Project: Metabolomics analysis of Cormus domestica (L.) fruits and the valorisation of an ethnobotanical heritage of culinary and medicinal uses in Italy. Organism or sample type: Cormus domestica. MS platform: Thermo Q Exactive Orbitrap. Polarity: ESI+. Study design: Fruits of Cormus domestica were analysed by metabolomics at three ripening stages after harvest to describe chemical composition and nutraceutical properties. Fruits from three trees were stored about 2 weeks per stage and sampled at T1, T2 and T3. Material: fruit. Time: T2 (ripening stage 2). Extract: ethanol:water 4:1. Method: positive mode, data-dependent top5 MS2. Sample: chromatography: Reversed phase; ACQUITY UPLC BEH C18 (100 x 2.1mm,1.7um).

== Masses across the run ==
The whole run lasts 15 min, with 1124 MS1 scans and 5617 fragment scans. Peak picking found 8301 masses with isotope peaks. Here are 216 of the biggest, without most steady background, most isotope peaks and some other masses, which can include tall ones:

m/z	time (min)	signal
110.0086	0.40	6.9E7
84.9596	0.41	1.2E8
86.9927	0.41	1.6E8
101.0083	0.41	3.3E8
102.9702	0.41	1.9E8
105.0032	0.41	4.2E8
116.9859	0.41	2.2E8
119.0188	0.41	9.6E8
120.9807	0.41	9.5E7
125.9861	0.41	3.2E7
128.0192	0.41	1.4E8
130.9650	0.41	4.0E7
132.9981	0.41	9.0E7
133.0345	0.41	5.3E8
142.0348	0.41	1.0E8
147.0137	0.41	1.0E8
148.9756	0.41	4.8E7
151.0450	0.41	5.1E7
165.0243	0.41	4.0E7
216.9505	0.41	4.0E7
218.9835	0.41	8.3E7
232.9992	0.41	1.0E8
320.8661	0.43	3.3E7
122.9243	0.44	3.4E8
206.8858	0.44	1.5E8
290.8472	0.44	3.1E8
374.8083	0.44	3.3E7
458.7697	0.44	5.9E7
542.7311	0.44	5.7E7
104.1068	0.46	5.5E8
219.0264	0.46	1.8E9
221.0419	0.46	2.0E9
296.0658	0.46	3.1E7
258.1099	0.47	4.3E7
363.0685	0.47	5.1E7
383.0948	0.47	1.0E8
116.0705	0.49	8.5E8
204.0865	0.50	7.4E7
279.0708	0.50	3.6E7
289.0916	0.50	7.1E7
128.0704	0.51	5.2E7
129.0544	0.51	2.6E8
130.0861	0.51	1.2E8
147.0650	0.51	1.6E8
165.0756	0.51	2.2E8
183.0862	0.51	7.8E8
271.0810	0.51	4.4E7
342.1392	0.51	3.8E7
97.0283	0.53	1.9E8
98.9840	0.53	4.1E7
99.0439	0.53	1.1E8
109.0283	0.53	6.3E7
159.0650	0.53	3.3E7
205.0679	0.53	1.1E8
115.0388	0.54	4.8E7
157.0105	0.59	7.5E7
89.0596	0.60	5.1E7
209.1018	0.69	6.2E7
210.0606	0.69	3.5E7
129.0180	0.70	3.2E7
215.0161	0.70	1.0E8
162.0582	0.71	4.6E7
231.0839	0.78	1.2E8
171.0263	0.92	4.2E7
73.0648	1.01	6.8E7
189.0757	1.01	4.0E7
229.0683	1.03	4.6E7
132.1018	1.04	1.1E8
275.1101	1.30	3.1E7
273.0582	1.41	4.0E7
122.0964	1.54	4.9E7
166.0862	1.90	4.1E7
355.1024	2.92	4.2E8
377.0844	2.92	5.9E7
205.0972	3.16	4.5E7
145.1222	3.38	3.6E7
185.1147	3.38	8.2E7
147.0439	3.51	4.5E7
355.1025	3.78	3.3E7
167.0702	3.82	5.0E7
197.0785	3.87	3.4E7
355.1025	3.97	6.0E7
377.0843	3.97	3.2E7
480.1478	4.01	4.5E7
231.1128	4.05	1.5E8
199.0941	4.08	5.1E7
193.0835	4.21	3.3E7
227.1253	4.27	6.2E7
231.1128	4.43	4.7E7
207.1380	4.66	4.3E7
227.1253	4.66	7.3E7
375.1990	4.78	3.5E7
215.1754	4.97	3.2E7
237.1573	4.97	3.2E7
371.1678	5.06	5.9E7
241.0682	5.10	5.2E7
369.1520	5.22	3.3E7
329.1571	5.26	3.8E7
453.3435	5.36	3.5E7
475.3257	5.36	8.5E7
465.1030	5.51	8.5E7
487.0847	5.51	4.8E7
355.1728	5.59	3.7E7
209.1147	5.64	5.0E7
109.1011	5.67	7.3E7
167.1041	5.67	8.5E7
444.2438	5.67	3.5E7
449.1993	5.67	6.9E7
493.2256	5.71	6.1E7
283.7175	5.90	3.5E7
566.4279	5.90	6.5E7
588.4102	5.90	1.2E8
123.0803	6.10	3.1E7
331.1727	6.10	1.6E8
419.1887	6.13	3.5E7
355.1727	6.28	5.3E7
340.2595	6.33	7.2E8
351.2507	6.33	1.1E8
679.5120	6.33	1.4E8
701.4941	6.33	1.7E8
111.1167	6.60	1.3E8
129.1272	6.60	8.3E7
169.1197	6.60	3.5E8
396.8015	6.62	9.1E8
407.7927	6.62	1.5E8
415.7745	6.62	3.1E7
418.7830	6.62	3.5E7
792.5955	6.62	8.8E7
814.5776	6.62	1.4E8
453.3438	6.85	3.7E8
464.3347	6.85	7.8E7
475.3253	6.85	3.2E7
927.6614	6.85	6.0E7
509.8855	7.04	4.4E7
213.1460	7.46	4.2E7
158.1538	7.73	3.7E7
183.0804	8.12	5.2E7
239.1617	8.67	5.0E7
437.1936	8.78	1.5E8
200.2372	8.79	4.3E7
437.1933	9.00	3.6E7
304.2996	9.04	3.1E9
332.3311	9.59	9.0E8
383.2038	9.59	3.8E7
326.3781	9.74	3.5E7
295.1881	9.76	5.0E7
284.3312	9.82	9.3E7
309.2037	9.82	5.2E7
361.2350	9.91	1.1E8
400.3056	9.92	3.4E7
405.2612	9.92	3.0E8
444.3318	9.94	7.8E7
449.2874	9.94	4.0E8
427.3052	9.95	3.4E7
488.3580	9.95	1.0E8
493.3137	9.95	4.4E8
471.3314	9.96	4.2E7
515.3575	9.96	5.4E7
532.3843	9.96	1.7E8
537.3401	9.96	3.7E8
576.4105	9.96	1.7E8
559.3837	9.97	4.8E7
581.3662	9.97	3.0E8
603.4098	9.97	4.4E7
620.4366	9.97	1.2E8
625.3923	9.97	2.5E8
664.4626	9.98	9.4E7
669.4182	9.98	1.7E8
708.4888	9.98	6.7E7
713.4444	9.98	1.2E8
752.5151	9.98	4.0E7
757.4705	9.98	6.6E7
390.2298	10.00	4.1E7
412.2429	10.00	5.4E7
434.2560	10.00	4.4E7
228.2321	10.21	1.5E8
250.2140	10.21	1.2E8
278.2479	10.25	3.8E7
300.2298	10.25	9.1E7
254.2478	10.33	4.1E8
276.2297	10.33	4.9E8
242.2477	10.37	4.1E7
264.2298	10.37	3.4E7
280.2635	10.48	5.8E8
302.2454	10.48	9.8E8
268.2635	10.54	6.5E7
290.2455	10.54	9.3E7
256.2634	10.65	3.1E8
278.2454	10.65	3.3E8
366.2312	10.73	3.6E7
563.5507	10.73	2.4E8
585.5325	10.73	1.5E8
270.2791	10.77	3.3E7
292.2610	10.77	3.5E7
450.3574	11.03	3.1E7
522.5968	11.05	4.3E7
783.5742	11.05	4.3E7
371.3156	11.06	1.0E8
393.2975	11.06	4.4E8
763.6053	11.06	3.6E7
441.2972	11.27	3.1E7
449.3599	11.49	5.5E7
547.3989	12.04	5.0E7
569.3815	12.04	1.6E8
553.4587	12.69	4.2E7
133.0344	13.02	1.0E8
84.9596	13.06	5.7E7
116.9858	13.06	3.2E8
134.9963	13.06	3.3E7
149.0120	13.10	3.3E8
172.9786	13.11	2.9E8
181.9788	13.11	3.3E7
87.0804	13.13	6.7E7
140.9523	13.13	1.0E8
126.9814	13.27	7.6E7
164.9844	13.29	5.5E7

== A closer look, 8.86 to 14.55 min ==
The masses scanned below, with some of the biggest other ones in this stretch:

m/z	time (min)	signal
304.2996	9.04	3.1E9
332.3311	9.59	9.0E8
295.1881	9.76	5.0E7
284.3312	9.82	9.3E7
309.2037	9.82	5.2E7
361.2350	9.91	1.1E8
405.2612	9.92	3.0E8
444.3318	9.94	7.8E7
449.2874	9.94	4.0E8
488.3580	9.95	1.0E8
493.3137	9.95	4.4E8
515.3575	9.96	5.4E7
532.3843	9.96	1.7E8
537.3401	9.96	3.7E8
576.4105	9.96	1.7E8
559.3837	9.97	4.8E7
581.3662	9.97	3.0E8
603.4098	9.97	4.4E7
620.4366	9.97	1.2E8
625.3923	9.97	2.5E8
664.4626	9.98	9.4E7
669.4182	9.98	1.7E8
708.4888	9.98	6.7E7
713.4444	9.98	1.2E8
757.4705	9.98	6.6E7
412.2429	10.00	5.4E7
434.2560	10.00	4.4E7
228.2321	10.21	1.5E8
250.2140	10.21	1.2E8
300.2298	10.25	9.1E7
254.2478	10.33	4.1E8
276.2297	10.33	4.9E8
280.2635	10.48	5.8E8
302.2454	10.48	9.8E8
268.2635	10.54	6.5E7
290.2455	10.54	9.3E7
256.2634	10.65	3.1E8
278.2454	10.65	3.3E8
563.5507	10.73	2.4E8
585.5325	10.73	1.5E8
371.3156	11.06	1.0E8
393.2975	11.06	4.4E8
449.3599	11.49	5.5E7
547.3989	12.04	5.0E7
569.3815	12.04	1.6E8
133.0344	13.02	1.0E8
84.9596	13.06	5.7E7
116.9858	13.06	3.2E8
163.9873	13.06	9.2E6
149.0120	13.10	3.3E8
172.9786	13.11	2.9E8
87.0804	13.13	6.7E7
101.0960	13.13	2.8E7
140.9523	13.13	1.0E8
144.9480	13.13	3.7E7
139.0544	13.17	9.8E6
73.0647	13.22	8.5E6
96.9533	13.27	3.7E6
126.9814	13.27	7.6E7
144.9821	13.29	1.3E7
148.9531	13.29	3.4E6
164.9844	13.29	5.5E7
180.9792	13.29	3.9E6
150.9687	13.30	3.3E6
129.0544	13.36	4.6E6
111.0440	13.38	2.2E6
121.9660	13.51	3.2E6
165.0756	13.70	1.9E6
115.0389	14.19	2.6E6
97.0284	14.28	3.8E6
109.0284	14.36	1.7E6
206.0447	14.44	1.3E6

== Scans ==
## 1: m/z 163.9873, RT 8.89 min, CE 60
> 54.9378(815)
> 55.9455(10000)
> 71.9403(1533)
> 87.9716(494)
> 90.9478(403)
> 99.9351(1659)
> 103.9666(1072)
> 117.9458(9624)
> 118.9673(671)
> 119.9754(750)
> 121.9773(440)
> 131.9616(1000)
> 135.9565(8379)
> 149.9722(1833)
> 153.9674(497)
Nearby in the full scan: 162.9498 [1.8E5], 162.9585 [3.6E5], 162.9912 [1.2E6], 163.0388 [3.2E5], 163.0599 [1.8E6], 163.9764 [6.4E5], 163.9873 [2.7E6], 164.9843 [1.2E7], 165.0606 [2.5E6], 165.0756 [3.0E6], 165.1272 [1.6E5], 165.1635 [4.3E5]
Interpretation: Reads as inorganic or metal-containing ion.

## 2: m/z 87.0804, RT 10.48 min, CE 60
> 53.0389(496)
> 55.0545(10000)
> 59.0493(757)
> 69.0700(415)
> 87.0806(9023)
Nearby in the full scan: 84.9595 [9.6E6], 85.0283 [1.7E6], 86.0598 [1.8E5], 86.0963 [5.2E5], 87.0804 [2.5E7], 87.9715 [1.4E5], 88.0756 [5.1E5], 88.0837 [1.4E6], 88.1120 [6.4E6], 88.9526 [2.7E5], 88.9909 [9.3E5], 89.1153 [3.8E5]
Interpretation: Likely formula C5H10O ([M+H]+, ion C5H11O+). Likely class: Organooxygen compounds.
Assigned peaks: m/z 53.0389 C4H5+; m/z 55.0545 C4H7+ (CH4O lost); m/z 59.0493 C3H7O+ (C2H4 lost); m/z 69.0700 C5H9+ (H2O lost); m/z 87.0806 C5H11O+ precursor
Chance of each structure for C5H10O [M+H]+: Pentanal, CCCCC=O 0.06; 2-Pentanone, CCCC(C)=O 0.05; Isovaleraldehyde, CC(C)CC=O 0.05; none of these 0.84

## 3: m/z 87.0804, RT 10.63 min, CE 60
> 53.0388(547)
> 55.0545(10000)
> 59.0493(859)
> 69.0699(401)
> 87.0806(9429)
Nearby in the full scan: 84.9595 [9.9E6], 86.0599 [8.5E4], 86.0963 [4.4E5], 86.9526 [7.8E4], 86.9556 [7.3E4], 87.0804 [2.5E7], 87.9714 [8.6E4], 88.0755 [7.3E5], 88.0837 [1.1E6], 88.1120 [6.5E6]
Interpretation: Likely formula C5H10O ([M+H]+, ion C5H11O+). Likely class: Organooxygen compounds.
Assigned peaks: m/z 53.0388 C4H5+; m/z 55.0545 C4H7+ (CH4O lost); m/z 59.0493 C3H7O+ (C2H4 lost); m/z 69.0699 C5H9+ (H2O lost); m/z 87.0806 C5H11O+ precursor
Chance of each structure for C5H10O [M+H]+: Pentanal, CCCCC=O 0.06; 2-Pentanone, CCCC(C)=O 0.05; Isovaleraldehyde, CC(C)CC=O 0.05; none of these 0.84

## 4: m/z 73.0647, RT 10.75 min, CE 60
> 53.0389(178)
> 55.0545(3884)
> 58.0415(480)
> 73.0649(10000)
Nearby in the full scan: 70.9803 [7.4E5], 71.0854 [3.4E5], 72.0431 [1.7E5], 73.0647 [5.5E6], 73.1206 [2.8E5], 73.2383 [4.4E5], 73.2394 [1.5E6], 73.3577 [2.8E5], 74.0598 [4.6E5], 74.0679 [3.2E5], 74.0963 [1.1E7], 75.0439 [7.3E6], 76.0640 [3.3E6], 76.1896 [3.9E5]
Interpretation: Likely formula C4H8O ([M+H]+, ion C4H9O+). Likely class: Organooxygen compounds.
Assigned peaks: m/z 55.0545 C4H7+ (H2O lost); m/z 73.0649 C4H9O+ precursor
Chance of each structure for C4H8O [M+H]+: Butanone, CCC(C)=O 0.33; 2-methylpropanal, CC(C)C=O 0.11; none of these 0.56

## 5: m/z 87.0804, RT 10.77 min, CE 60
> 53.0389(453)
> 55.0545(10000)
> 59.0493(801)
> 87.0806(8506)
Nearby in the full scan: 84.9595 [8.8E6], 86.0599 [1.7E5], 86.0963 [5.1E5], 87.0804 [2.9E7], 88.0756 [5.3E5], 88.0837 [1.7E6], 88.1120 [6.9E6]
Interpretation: Likely formula C5H10O ([M+H]+, ion C5H11O+). Likely class: Organooxygen compounds.
Assigned peaks: m/z 53.0389 C4H5+; m/z 55.0545 C4H7+ (CH4O lost); m/z 59.0493 C3H7O+ (C2H4 lost); m/z 87.0806 C5H11O+ precursor
Chance of each structure for C5H10O [M+H]+: Pentanal, CCCCC=O 0.06; 2-Pentanone, CCCC(C)=O 0.05; Isovaleraldehyde, CC(C)CC=O 0.05; none of these 0.84

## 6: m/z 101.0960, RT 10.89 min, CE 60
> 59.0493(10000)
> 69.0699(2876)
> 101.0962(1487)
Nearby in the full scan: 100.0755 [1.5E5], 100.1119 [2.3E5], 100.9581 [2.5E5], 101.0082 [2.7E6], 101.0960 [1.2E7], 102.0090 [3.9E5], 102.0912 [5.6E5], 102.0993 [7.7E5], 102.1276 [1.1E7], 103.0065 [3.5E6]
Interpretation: Ion formula C6H13O+; adduct and structure open. Likely class: Organooxygen compounds.
Assigned peaks: m/z 59.0493 C3H7O+ (C3H6 lost); m/z 69.0699 C5H9+ (CH4O lost); m/z 101.0962 C6H13O+ precursor

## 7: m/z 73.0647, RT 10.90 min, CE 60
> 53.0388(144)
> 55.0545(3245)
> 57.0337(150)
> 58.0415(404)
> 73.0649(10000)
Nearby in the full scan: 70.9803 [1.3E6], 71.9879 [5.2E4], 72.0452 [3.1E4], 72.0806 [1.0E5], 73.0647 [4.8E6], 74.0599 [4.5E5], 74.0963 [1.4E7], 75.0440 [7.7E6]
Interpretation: Likely formula C4H8O ([M+H]+, ion C4H9O+). Likely class: Organooxygen compounds.
Assigned peaks: m/z 55.0545 C4H7+ (H2O lost); m/z 57.0337 C3H5O+ (CH4 lost); m/z 73.0649 C4H9O+ precursor
Chance of each structure for C4H8O [M+H]+: Butanone, CCC(C)=O 0.33; 2-methylpropanal, CC(C)C=O 0.11; none of these 0.56

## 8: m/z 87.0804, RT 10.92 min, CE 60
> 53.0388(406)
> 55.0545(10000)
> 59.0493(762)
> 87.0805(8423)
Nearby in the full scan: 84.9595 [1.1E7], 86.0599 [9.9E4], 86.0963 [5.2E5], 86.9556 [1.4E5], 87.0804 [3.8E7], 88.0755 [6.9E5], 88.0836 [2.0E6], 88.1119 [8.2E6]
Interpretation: Ion formula C5H11O+; adduct and structure open. Likely class: Organooxygen compounds.
Assigned peaks: m/z 53.0388 C4H5+; m/z 55.0545 C4H7+ (CH4O lost); m/z 59.0493 C3H7O+ (C2H4 lost); m/z 87.0805 C5H11O+ precursor

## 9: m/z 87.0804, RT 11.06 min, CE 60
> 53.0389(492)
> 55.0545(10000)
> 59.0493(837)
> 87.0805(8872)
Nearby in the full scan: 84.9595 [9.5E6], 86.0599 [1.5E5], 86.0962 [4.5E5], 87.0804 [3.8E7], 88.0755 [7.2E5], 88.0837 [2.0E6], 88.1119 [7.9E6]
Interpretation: Likely formula C5H10O ([M+H]+, ion C5H11O+). Likely class: Organooxygen compounds.
Assigned peaks: m/z 53.0389 C4H5+; m/z 55.0545 C4H7+ (CH4O lost); m/z 59.0493 C3H7O+ (C2H4 lost); m/z 87.0805 C5H11O+ precursor
Chance of each structure for C5H10O [M+H]+: Pentanal, CCCCC=O 0.06; 2-Pentanone, CCCC(C)=O 0.05; Isovaleraldehyde, CC(C)CC=O 0.05; none of these 0.84

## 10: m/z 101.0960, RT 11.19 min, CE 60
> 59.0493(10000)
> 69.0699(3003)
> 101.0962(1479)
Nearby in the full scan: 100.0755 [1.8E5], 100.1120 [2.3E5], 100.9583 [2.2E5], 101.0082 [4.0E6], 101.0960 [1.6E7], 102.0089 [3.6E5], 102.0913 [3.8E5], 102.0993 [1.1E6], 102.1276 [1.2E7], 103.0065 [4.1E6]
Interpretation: Ion formula C6H13O+; adduct and structure open. Likely class: Organooxygen compounds.
Assigned peaks: m/z 59.0493 C3H7O+ (C3H6 lost); m/z 69.0699 C5H9+ (CH4O lost); m/z 101.0962 C6H13O+ precursor

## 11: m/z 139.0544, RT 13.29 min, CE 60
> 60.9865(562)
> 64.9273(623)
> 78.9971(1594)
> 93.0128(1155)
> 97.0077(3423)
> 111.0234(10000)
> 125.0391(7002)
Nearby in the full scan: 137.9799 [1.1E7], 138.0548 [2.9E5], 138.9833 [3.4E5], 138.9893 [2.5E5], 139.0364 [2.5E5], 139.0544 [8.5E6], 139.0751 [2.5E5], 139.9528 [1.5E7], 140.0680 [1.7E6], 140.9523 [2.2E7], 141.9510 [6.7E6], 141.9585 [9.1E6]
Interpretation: Mass differences fit C2H4 to 111.0234, C3H6 to 97.0077, C2H6O to 93.0128.

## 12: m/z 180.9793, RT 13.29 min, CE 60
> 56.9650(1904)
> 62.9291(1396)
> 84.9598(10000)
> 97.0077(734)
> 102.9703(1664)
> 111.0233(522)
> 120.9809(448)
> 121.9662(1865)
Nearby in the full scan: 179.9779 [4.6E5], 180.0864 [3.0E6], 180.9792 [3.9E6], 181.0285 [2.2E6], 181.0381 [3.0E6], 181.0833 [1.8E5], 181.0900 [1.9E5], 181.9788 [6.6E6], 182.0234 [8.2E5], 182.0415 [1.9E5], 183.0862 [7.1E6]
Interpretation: Reads as inorganic or metal-containing ion. The spectrum may be mixed.

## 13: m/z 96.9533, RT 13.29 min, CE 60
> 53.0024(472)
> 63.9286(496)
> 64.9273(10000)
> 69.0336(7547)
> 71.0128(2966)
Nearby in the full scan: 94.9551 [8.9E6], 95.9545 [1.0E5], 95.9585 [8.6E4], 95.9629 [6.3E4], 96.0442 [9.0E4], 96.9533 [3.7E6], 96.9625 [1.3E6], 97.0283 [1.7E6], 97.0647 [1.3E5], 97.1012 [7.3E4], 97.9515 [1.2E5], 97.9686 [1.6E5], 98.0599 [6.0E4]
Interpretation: Mass differences fit CH4O to 64.9273.

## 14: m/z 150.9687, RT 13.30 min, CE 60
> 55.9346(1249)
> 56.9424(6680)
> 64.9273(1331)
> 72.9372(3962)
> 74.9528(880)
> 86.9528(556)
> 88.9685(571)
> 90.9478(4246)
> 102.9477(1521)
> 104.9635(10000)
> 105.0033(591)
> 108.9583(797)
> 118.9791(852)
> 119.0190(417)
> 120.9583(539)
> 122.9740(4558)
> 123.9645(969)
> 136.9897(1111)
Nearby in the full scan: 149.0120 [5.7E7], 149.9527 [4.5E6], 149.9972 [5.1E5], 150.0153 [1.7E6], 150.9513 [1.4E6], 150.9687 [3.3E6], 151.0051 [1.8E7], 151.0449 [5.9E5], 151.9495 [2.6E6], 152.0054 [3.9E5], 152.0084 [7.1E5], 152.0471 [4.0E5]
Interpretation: Reads as inorganic or metal-containing ion. The spectrum may be mixed.

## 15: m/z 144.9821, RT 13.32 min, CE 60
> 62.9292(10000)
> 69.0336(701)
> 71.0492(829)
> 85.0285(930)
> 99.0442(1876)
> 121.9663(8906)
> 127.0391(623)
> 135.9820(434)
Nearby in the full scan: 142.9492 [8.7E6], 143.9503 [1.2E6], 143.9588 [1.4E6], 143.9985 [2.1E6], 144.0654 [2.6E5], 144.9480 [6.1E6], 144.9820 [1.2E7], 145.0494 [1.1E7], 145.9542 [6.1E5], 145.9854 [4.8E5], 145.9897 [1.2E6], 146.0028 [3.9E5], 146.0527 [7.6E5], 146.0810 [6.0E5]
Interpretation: Reads as inorganic or metal-containing ion. The spectrum may be mixed.

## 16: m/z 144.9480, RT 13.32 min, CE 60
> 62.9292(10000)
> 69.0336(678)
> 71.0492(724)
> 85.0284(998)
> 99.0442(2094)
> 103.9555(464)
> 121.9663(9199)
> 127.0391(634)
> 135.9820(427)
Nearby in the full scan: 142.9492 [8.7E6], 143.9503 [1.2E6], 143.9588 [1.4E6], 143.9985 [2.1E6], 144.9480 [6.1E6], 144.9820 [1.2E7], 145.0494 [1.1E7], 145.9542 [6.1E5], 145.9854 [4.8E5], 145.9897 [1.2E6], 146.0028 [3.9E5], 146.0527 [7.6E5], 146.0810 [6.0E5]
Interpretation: Reads as inorganic or metal-containing ion. A better scan would help confirm this. The spectrum may be mixed.

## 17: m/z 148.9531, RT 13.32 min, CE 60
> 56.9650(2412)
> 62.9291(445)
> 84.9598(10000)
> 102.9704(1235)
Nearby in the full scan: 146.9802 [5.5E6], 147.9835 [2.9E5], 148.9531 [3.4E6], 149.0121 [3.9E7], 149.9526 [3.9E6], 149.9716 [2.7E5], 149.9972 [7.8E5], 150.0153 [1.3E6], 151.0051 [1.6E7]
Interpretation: Reads as inorganic or metal-containing ion. The spectrum may be mixed.

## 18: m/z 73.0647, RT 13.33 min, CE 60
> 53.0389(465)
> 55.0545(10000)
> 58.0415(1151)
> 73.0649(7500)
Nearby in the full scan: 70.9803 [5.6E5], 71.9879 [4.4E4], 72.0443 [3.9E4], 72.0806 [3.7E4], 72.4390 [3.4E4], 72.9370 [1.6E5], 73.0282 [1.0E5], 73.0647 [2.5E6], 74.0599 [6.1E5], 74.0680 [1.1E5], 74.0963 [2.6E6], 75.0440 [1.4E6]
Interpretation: Likely formula C4H8O ([M+H]+, ion C4H9O+). Likely class: Organooxygen compounds.
Assigned peaks: m/z 55.0545 C4H7+ (H2O lost); m/z 73.0649 C4H9O+ precursor
Chance of each structure for C4H8O [M+H]+: Butanone, CCC(C)=O 0.33; 2-methylpropanal, CC(C)C=O 0.11; none of these 0.56

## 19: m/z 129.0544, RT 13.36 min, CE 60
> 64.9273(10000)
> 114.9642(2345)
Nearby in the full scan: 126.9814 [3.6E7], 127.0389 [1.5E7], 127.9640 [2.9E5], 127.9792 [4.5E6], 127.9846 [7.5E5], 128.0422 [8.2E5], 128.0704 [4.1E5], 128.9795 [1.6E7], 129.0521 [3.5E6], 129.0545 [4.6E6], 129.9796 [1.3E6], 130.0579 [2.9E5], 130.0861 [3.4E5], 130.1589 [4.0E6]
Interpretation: Best ion formula, uncertain: C6H9O3+. Some main peaks are unassigned, so the spectrum may be mixed. The spectrum may be mixed.

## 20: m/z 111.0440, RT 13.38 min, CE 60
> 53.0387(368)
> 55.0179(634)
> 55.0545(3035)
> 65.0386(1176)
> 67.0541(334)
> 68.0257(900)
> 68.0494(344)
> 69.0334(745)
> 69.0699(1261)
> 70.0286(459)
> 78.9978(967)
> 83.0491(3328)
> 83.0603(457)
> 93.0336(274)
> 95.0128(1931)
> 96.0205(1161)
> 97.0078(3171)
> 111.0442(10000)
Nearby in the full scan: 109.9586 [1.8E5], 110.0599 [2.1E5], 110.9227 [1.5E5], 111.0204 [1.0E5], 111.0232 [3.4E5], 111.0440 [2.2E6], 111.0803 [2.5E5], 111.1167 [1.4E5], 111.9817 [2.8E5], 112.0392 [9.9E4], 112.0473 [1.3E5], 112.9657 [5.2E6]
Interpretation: Likely formula C6H6O2 ([M+H]+, ion C6H7O2+).
Assigned peaks: m/z 53.0387 C4H5+ (C2H2O2 lost); m/z 55.0179 C3H3O+ (C3H4O lost); m/z 55.0545 C4H7+ (C2O2 lost); m/z 65.0386 C5H5+ (CH2O2 lost); m/z 67.0541 C5H7+ (CO2 lost); m/z 69.0334 C4H5O+ (C2H2O lost); m/z 83.0491 C5H7O+ (CO lost); m/z 93.0336 C6H5O+ (H2O lost); m/z 95.0128 C5H3O2+ (CH4 lost); m/z 96.0205 C5H4O2+•; m/z 111.0442 C6H7O2+ precursor
Chance of each structure for C6H6O2 [M+H]+: 2-Acetylfuran, CC(=O)c1ccco1 0.12; Hydroquinone, Oc1ccc(O)cc1 0.06; Resorcinol, Oc1cccc(O)c1 0.06; Catechol, Oc1ccccc1O 0.04; none of these 0.72

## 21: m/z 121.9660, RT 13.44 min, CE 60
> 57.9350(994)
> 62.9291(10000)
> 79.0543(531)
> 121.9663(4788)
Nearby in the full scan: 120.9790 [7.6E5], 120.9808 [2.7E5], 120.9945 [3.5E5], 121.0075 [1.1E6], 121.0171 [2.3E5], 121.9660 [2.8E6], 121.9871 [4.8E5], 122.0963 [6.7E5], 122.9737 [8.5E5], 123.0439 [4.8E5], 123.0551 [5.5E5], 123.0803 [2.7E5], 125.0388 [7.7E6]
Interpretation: Reads as inorganic or metal-containing ion.

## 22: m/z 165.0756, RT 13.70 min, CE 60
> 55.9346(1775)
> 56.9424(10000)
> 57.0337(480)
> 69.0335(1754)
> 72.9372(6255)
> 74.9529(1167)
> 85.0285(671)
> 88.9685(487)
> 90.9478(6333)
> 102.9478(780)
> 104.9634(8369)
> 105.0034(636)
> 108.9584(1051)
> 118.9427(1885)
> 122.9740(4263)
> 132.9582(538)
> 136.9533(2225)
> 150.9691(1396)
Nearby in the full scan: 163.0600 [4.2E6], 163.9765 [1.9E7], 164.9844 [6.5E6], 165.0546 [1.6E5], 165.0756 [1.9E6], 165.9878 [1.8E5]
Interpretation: Likely formula C6H12O5 ([M+H]+, ion C6H13O5+). Some main peaks are unassigned, so the spectrum may be mixed. The spectrum may be mixed.

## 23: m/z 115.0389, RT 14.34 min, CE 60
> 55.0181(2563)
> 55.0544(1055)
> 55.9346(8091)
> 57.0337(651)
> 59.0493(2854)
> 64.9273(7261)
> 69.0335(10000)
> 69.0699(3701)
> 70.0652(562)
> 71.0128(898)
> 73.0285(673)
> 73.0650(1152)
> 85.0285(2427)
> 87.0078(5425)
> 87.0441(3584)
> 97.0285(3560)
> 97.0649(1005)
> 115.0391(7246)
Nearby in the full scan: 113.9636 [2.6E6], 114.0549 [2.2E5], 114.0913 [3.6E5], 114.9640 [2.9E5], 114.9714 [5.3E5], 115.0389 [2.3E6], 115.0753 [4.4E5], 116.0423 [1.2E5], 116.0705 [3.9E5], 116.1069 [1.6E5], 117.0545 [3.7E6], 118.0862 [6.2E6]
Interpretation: Likely formula C5H6O3 ([M+H]+, ion C5H7O3+).
Assigned peaks: m/z 55.0181 C3H3O+ (C2H4O2 lost); m/z 57.0337 C3H5O+ (C2H2O2 lost); m/z 59.0493 C3H7O+ (C2O2 lost); m/z 69.0335 C4H5O+ (CH2O2 lost); m/z 71.0128 C3H3O2+ (C2H4O lost); m/z 73.0285 C3H5O2+ (C2H2O lost); m/z 85.0285 C4H5O2+ (CH2O lost); m/z 87.0078 C3H3O3+ (C2H4 lost); m/z 87.0441 C4H7O2+ (CO lost); m/z 97.0285 C5H5O2+ (H2O lost); m/z 115.0391 C5H7O3+ precursor
Chance of each structure for C5H6O3 [M+H]+: CC1=C(O)C(=O)CO1 0.20; 2H-pyran-4,5-diol, OC1=CCOC=C1O 0.05; 1,4-dioxepin-6-one, O=C1COC=COC1 0.03; none of these 0.72

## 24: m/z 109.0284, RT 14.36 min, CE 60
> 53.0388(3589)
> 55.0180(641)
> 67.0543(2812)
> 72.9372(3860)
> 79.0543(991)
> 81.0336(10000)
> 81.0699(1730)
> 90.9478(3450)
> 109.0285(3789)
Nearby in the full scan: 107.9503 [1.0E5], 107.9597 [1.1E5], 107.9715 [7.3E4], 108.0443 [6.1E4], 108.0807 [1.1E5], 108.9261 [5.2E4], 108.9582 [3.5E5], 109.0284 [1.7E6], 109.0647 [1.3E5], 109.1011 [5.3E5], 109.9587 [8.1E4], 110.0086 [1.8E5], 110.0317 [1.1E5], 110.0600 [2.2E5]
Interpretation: Ion formula C6H5O2+; adduct and structure open.
Assigned peaks: m/z 53.0388 C4H5+ (C2O2 lost); m/z 55.0180 C3H3O+ (C3H2O lost); m/z 81.0336 C5H5O+ (CO lost); m/z 109.0285 C6H5O2+ precursor
Chance of each structure: 5-Hydroxymethyl-2-furancarboxaldehyde, O=Cc1ccc(CO)o1 as [M+H-H2O]+ 0.09; pyrylium-3-carbaldehyde, O=Cc1ccc[o+]c1 as [M]+ 0.04; 1,4-benzoquinone, O=C1C=CC(=O)C=C1 as [M+H]+ 0.04; 4-oxohexa-2,5-dienoic acid, C=CC(=O)C=CC(=O)O as [M+H-H2O]+ 0.04; none of these 0.79

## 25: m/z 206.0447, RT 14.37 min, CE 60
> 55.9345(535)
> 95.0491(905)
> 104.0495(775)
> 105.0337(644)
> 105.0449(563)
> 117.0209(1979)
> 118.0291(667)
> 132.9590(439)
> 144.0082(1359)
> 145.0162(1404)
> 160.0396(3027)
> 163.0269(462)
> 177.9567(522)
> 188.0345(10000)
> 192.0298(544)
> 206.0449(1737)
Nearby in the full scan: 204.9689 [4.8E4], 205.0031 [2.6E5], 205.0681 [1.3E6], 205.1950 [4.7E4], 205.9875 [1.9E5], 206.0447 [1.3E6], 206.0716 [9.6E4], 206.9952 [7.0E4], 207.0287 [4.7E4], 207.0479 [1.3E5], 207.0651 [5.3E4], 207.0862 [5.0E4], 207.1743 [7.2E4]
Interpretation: Likely formula C10H7NO4 ([M+H]+, ion C10H8NO4+).
Assigned peaks: m/z 104.0495 C7H6N+; m/z 105.0337 C7H5O+; m/z 118.0291 C7H4NO+ (C3H4O3 lost); m/z 160.0396 C9H6NO2+ (CH2O2 lost); m/z 188.0345 C10H6NO3+ (H2O lost); m/z 192.0298 C9H6NO4+ (CH2 lost); m/z 206.0449 C10H8NO4+ precursor

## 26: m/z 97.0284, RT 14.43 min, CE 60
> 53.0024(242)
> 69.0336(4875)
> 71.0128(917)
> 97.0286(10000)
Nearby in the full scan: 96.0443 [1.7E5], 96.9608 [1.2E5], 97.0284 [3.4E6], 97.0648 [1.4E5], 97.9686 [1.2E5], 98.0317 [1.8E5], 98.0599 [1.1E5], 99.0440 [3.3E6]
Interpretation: Best ion formula, uncertain: C5H5O2+.
Assigned peaks: m/z 53.0024 C3HO+ (C2H4O lost); m/z 69.0336 C4H5O+ (CO lost); m/z 71.0128 C3H3O2+ (C2H2 lost); m/z 97.0286 C5H5O2+ precursor

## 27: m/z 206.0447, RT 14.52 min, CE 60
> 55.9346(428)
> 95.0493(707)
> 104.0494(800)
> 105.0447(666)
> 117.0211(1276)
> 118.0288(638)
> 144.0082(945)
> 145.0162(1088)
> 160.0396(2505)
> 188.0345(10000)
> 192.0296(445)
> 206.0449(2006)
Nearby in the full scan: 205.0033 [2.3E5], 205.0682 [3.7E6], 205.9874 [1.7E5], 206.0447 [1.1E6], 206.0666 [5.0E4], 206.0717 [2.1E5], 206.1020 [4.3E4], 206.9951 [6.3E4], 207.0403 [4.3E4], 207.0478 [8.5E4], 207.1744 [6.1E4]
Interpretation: Likely formula C10H7NO4 ([M+H]+, ion C10H8NO4+).
Assigned peaks: m/z 104.0494 C7H6N+; m/z 118.0288 C7H4NO+ (C3H4O3 lost); m/z 160.0396 C9H6NO2+ (CH2O2 lost); m/z 188.0345 C10H6NO3+ (H2O lost); m/z 192.0296 C9H6NO4+ (CH2 lost); m/z 206.0449 C10H8NO4+ precursor

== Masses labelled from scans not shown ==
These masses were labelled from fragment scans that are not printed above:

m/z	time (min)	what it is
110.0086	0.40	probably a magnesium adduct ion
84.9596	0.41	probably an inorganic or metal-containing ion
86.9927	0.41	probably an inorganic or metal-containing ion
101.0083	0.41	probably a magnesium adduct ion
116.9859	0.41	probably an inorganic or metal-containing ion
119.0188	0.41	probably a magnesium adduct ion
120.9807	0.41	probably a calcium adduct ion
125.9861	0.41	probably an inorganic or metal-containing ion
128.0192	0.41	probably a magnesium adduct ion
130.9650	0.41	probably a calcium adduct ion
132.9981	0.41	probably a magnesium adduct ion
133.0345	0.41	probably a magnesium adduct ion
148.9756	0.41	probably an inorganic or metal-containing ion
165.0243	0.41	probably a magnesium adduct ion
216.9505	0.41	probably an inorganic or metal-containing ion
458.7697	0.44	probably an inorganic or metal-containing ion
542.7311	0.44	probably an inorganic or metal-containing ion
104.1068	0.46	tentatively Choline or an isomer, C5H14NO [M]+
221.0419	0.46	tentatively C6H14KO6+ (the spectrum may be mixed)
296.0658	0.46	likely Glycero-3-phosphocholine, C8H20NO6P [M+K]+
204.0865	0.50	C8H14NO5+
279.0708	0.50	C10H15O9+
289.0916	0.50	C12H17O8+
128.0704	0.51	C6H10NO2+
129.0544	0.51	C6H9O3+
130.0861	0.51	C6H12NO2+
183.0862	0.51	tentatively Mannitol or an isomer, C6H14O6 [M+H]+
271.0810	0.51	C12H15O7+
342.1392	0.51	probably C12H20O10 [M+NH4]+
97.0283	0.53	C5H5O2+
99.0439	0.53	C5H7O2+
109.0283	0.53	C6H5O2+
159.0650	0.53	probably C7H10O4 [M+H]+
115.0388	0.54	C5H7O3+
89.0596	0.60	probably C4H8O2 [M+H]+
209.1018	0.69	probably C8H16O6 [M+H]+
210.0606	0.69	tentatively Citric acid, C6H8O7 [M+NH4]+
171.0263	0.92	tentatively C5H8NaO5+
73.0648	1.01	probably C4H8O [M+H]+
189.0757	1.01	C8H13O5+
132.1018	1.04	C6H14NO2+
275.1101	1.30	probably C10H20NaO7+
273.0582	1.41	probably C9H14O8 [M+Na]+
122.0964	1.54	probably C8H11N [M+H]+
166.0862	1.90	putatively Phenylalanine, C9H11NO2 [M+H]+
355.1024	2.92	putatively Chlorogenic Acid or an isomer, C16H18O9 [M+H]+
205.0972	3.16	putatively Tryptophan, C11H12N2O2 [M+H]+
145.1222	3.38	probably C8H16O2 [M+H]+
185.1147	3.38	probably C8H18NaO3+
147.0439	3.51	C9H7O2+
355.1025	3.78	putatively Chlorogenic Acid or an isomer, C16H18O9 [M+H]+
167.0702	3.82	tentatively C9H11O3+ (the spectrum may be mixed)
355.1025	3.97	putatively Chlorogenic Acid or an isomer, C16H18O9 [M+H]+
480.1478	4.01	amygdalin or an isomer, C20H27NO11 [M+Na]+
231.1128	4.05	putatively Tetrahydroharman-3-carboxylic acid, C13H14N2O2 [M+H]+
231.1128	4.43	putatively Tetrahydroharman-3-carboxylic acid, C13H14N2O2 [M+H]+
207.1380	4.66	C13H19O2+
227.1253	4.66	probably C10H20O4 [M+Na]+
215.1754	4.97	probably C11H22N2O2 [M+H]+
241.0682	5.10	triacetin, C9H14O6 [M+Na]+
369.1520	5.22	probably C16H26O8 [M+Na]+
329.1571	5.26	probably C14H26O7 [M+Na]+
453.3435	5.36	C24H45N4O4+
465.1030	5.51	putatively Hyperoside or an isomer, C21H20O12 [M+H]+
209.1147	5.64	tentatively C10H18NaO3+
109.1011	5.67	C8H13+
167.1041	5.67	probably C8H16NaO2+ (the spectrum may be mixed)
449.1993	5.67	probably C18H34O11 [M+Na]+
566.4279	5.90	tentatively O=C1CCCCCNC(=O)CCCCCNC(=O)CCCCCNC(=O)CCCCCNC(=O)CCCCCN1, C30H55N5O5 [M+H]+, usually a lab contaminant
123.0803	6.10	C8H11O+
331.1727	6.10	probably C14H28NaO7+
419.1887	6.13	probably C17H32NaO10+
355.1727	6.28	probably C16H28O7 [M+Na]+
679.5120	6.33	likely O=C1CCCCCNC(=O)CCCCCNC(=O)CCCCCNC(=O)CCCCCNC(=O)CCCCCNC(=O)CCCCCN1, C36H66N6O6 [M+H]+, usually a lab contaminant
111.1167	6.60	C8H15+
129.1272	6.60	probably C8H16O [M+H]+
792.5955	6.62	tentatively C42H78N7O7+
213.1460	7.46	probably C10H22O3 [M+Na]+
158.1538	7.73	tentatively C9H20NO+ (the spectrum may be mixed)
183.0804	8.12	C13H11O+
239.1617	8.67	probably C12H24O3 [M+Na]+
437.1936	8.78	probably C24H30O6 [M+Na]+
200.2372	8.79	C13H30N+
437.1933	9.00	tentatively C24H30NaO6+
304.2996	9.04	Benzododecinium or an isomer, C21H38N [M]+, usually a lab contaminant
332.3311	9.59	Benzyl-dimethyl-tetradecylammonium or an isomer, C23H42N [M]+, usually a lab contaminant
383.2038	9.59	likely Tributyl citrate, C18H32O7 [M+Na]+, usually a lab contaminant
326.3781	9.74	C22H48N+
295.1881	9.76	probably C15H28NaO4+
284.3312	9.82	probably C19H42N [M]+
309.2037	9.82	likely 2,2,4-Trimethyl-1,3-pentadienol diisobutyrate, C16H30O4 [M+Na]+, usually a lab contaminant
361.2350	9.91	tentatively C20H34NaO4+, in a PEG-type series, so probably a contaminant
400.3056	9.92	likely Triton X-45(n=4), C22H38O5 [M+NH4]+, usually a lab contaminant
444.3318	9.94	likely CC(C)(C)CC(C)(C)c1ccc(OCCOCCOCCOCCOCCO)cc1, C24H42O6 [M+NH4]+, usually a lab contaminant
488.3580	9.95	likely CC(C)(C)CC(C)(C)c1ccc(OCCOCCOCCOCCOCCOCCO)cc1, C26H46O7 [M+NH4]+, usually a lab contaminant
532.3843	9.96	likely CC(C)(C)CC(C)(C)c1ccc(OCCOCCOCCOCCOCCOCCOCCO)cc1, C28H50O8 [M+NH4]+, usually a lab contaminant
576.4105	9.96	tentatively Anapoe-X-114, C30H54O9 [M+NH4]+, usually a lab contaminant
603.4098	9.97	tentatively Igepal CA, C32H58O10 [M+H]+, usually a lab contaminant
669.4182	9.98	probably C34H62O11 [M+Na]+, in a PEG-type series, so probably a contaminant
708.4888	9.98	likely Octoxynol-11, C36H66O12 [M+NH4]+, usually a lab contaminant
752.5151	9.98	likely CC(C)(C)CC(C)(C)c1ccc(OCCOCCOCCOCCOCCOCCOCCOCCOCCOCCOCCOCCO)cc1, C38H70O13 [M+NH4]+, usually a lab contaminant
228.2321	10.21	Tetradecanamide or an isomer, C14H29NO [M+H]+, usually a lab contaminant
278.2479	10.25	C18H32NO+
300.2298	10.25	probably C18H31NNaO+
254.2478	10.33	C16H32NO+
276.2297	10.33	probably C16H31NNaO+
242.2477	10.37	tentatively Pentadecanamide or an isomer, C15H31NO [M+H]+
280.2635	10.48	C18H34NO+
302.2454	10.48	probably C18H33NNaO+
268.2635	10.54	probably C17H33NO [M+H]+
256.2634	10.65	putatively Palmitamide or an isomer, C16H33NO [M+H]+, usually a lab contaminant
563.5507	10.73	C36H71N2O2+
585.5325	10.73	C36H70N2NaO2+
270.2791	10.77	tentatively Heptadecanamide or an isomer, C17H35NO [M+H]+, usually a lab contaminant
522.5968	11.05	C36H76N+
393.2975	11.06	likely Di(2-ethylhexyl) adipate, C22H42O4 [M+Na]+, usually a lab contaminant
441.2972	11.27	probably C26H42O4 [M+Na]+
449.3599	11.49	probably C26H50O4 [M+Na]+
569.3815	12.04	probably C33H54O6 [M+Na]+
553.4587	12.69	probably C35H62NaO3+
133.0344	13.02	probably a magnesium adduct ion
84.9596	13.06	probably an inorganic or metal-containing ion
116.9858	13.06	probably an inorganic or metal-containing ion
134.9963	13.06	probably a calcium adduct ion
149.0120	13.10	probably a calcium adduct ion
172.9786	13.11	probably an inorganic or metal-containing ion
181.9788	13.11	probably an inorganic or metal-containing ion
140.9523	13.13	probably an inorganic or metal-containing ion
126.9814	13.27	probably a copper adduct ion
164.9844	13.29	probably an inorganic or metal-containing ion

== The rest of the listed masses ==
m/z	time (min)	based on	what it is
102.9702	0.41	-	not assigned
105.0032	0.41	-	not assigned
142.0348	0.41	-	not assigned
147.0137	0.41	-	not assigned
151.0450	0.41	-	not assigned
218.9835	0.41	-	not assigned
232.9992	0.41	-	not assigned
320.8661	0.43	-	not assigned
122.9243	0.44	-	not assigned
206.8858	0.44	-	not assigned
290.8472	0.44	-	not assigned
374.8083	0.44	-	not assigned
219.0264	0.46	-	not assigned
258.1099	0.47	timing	probably [M+H]+ of the molecule that gives 296.0658 (likely Glycero-3-phosphocholine)
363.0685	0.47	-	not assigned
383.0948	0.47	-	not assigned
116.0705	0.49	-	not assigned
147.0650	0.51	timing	probably [M+H-2H2O]+ of the molecule that gives 183.0862 (tentatively Mannitol or an isomer)
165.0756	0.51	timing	probably [M+H-H2O]+ of the molecule that gives 183.0862 (tentatively Mannitol or an isomer)
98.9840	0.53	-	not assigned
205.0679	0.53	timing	probably [M+Na]+ of the molecule that gives 183.0862 (tentatively Mannitol or an isomer)
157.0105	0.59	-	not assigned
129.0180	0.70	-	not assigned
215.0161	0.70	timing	probably [M+Na]+ of the molecule that gives 210.0606 (tentatively Citric acid)
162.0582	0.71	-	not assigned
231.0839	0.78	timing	probably [M+Na]+ of the molecule that gives 209.1018 (C8H16O6)
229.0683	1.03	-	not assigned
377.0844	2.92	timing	probably [M+Na]+ of the molecule that gives 355.1024 (putatively Chlorogenic Acid or an isomer)
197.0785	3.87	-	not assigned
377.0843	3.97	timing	probably [M+Na]+ of the molecule that gives 355.1025 (putatively Chlorogenic Acid or an isomer)
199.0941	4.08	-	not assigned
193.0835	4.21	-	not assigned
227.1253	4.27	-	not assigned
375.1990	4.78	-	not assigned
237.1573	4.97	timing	probably [M+Na]+ of the molecule that gives 215.1754 (C11H22N2O2)
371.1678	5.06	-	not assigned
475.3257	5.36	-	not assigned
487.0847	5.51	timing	probably [M+Na]+ of the molecule that gives 465.1030 (putatively Hyperoside or an isomer)
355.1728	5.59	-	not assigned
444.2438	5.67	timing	probably [M+NH4]+ of the molecule that gives 449.1993 (C18H34O11)
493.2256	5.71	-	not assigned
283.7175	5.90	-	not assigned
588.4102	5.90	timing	probably [M+Na]+ of the molecule that gives 566.4279 (C30H55N5O5), usually a lab contaminant
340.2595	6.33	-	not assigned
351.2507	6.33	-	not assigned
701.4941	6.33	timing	probably [M+Na]+ of the molecule that gives 679.5120 (C36H66N6O6), usually a lab contaminant
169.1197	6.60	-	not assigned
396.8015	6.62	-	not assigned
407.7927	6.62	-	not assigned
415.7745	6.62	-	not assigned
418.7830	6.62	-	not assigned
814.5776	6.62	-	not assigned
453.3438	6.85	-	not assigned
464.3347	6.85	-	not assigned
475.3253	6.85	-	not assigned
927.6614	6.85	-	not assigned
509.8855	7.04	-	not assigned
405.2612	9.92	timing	probably [M+Na]+ of the molecule that gives 400.3056 (likely Triton X-45(n=4)), usually a lab contaminant
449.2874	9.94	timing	probably [M+Na]+ of the molecule that gives 444.3318 (likely CC(C)(C)CC(C)(C)c1ccc(OCCOCCOCCOCCOCCO)cc1), usually a lab contaminant
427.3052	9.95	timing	probably [M+H]+ of the molecule that gives 444.3318 (likely CC(C)(C)CC(C)(C)c1ccc(OCCOCCOCCOCCOCCO)cc1), usually a lab contaminant
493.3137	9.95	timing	probably [M+Na]+ of the molecule that gives 488.3580 (C26H46O7), usually a lab contaminant
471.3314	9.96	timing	probably [M+H]+ of the molecule that gives 488.3580 (C26H46O7), usually a lab contaminant
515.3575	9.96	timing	probably [M+H]+ of the molecule that gives 532.3843 (C28H50O8), usually a lab contaminant
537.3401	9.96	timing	probably [M+Na]+ of the molecule that gives 532.3843 (C28H50O8), usually a lab contaminant
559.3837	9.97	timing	probably [M+H]+ of the molecule that gives 576.4105 (tentatively Anapoe-X-114), usually a lab contaminant
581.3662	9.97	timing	probably [M+Na]+ of the molecule that gives 576.4105 (tentatively Anapoe-X-114), usually a lab contaminant
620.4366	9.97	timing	probably [M+NH4]+ of the molecule that gives 603.4098 (tentatively Igepal CA), usually a lab contaminant
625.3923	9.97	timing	probably [M+Na]+ of the molecule that gives 603.4098 (tentatively Igepal CA), usually a lab contaminant
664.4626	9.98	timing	probably [M+NH4]+ of the molecule that gives 669.4182 (C34H62O11), in a PEG-type series, so probably a contaminant
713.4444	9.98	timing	probably [M+Na]+ of the molecule that gives 708.4888 (likely Octoxynol-11), usually a lab contaminant
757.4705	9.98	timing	probably [M+Na]+ of the molecule that gives 752.5151 (C38H70O13), usually a lab contaminant
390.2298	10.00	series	probably an ethoxylated polymer, one of a series 44.026 Da apart in neutral mass
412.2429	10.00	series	probably an ethoxylated polymer, one of a series 44.026 Da apart in neutral mass
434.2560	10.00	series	probably an ethoxylated polymer, one of a series 44.026 Da apart in neutral mass
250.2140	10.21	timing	probably [M+Na]+ of the molecule that gives 228.2321 (Tetradecanamide or an isomer), usually a lab contaminant
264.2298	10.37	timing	probably [M+Na]+ of the molecule that gives 242.2477 (tentatively Pentadecanamide or an isomer)
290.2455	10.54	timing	probably [M+Na]+ of the molecule that gives 268.2635 (C17H33NO)
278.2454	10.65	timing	probably [M+Na]+ of the molecule that gives 256.2634 (putatively Palmitamide or an isomer), usually a lab contaminant
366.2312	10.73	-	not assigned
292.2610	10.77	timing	probably [M+Na]+ of the molecule that gives 270.2791 (tentatively Heptadecanamide or an isomer), usually a lab contaminant
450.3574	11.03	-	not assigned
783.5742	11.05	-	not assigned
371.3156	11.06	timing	probably [M+H]+ of the molecule that gives 393.2975 (likely Di(2-ethylhexyl) adipate), usually a lab contaminant
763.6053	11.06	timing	probably [2M+Na]+ of the molecule that gives 393.2975 (likely Di(2-ethylhexyl) adipate), usually a lab contaminant
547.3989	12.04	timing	probably [M+H]+ of the molecule that gives 569.3815 (C33H54O6)
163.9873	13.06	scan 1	probably an inorganic or metal-containing ion
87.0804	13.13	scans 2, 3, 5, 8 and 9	probably C5H10O [M+H]+
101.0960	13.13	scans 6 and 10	C6H13O+
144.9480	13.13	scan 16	probably an inorganic or metal-containing ion
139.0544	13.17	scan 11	not assigned
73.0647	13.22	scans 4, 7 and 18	probably C4H8O [M+H]+
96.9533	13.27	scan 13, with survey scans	probably an isotope peak of 94.9551
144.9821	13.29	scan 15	probably an inorganic or metal-containing ion
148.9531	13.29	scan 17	probably an inorganic or metal-containing ion
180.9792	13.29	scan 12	probably an inorganic or metal-containing ion
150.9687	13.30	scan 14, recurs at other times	probably an inorganic or metal-containing ion (perhaps background, or a peak's tail)
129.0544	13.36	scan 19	tentatively C6H9O3+ (the spectrum may be mixed)
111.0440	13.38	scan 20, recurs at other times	probably C6H6O2 [M+H]+ (perhaps background, or a peak's tail)
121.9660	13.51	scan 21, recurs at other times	probably an inorganic or metal-containing ion (perhaps background, or a peak's tail)
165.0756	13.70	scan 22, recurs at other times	probably C6H12O5 [M+H]+ (the spectrum may be mixed) (perhaps background, or a peak's tail)
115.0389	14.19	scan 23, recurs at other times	probably C5H6O3 [M+H]+ (perhaps background, or a peak's tail)
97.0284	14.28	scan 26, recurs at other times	tentatively C5H5O2+ (perhaps background, or a peak's tail)
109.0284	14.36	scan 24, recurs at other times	C6H5O2+ (perhaps background, or a peak's tail)
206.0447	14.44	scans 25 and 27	probably C10H7NO4 [M+H]+

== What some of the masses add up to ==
- At 0.46 min, 2 masses probably come from one molecule, likely Glycero-3-phosphocholine (C8H20NO6P): 296.0658 [M+K]+ and 258.1099 [M+H]+.
- At 0.51 min, 4 masses probably come from one molecule, tentatively Mannitol or an isomer (C6H14O6): 183.0862 [M+H]+, 205.0679 [M+Na]+, 165.0756 [M+H-H2O]+ and 147.0650 [M+H-2H2O]+.
- At 0.69 min, 2 masses probably come from one molecule, tentatively Citric acid (C6H8O7): 210.0606 [M+NH4]+ and 215.0161 [M+Na]+.
- At 0.69 min, 2 masses probably come from one molecule, C8H16O6: 209.1018 [M+H]+ and 231.0839 [M+Na]+.
- At 2.92 min, 2 masses probably come from one molecule, putatively Chlorogenic Acid or an isomer (C16H18O9): 355.1024 [M+H]+ and 377.0844 [M+Na]+.
- At 3.97 min, 2 masses probably come from one molecule, putatively Chlorogenic Acid or an isomer (C16H18O9): 355.1025 [M+H]+ and 377.0843 [M+Na]+.
- At 4.97 min, 2 masses probably come from one molecule, C11H22N2O2: 215.1754 [M+H]+ and 237.1573 [M+Na]+.
- At 5.51 min, 2 masses probably come from one molecule, putatively Hyperoside or an isomer (C21H20O12): 465.1030 [M+H]+ and 487.0847 [M+Na]+.
- At 5.67 min, 2 masses probably come from one molecule, C18H34O11: 449.1993 [M+Na]+ and 444.2438 [M+NH4]+.
- At 5.90 min, 2 masses probably come from one molecule, tentatively O=C1CCCCCNC(=O)CCCCCNC(=O)CCCCCNC(=O)CCCCCNC(=O)CCCCCN1 (C30H55N5O5), usually a lab contaminant: 566.4279 [M+H]+ and 588.4102 [M+Na]+.
- At 6.33 min, 2 masses probably come from one molecule, likely O=C1CCCCCNC(=O)CCCCCNC(=O)CCCCCNC(=O)CCCCCNC(=O)CCCCCNC(=O)CCCCCN1 (C36H66N6O6), usually a lab contaminant: 679.5120 [M+H]+ and 701.4941 [M+Na]+.
- At 9.92 min, 2 masses probably come from one molecule, likely Triton X-45(n=4) (C22H38O5), usually a lab contaminant: 400.3056 [M+NH4]+ and 405.2612 [M+Na]+.
- At 9.94 min, 3 masses probably come from one molecule, likely CC(C)(C)CC(C)(C)c1ccc(OCCOCCOCCOCCOCCO)cc1 (C24H42O6), usually a lab contaminant: 444.3318 [M+NH4]+, 427.3052 [M+H]+ and 449.2874 [M+Na]+.
- At 9.95 min, 3 masses probably come from one molecule, likely CC(C)(C)CC(C)(C)c1ccc(OCCOCCOCCOCCOCCOCCO)cc1 (C26H46O7), usually a lab contaminant: 488.3580 [M+NH4]+, 471.3314 [M+H]+ and 493.3137 [M+Na]+.
- At 9.96 min, 3 masses probably come from one molecule, likely CC(C)(C)CC(C)(C)c1ccc(OCCOCCOCCOCCOCCOCCOCCO)cc1 (C28H50O8), usually a lab contaminant: 532.3843 [M+NH4]+, 515.3575 [M+H]+ and 537.3401 [M+Na]+.
- At 9.96 min, 3 masses probably come from one molecule, tentatively Anapoe-X-114 (C30H54O9), usually a lab contaminant: 576.4105 [M+NH4]+, 559.3837 [M+H]+ and 581.3662 [M+Na]+.
- At 9.97 min, 3 masses probably come from one molecule, tentatively Igepal CA (C32H58O10), usually a lab contaminant: 603.4098 [M+H]+, 625.3923 [M+Na]+ and 620.4366 [M+NH4]+.
- At 9.98 min, 2 masses probably come from one molecule, likely Octoxynol-11 (C36H66O12), usually a lab contaminant: 708.4888 [M+NH4]+ and 713.4444 [M+Na]+.
- At 9.98 min, 2 masses probably come from one molecule, likely CC(C)(C)CC(C)(C)c1ccc(OCCOCCOCCOCCOCCOCCOCCOCCOCCOCCOCCOCCO)cc1 (C38H70O13), usually a lab contaminant: 752.5151 [M+NH4]+ and 757.4705 [M+Na]+.
- At 9.98 min, 2 masses probably come from one molecule, C34H62O11, in a PEG-type series, so probably a contaminant: 669.4182 [M+Na]+ and 664.4626 [M+NH4]+.
- At 10.21 min, 2 masses probably come from one molecule, Tetradecanamide or an isomer (C14H29NO), usually a lab contaminant: 228.2321 [M+H]+ and 250.2140 [M+Na]+.
- At 10.37 min, 2 masses probably come from one molecule, tentatively Pentadecanamide or an isomer (C15H31NO): 242.2477 [M+H]+ and 264.2298 [M+Na]+.
- At 10.54 min, 2 masses probably come from one molecule, C17H33NO: 268.2635 [M+H]+ and 290.2455 [M+Na]+.
- At 10.65 min, 2 masses probably come from one molecule, putatively Palmitamide or an isomer (C16H33NO), usually a lab contaminant: 256.2634 [M+H]+ and 278.2454 [M+Na]+.
- At 10.77 min, 2 masses probably come from one molecule, tentatively Heptadecanamide or an isomer (C17H35NO), usually a lab contaminant: 270.2791 [M+H]+ and 292.2610 [M+Na]+.
- At 11.06 min, 3 masses probably come from one molecule, likely Di(2-ethylhexyl) adipate (C22H42O4), usually a lab contaminant: 393.2975 [M+Na]+, 371.3156 [M+H]+ and 763.6053 [2M+Na]+.
- At 12.04 min, 2 masses probably come from one molecule, C33H54O6: 569.3815 [M+Na]+ and 547.3989 [M+H]+.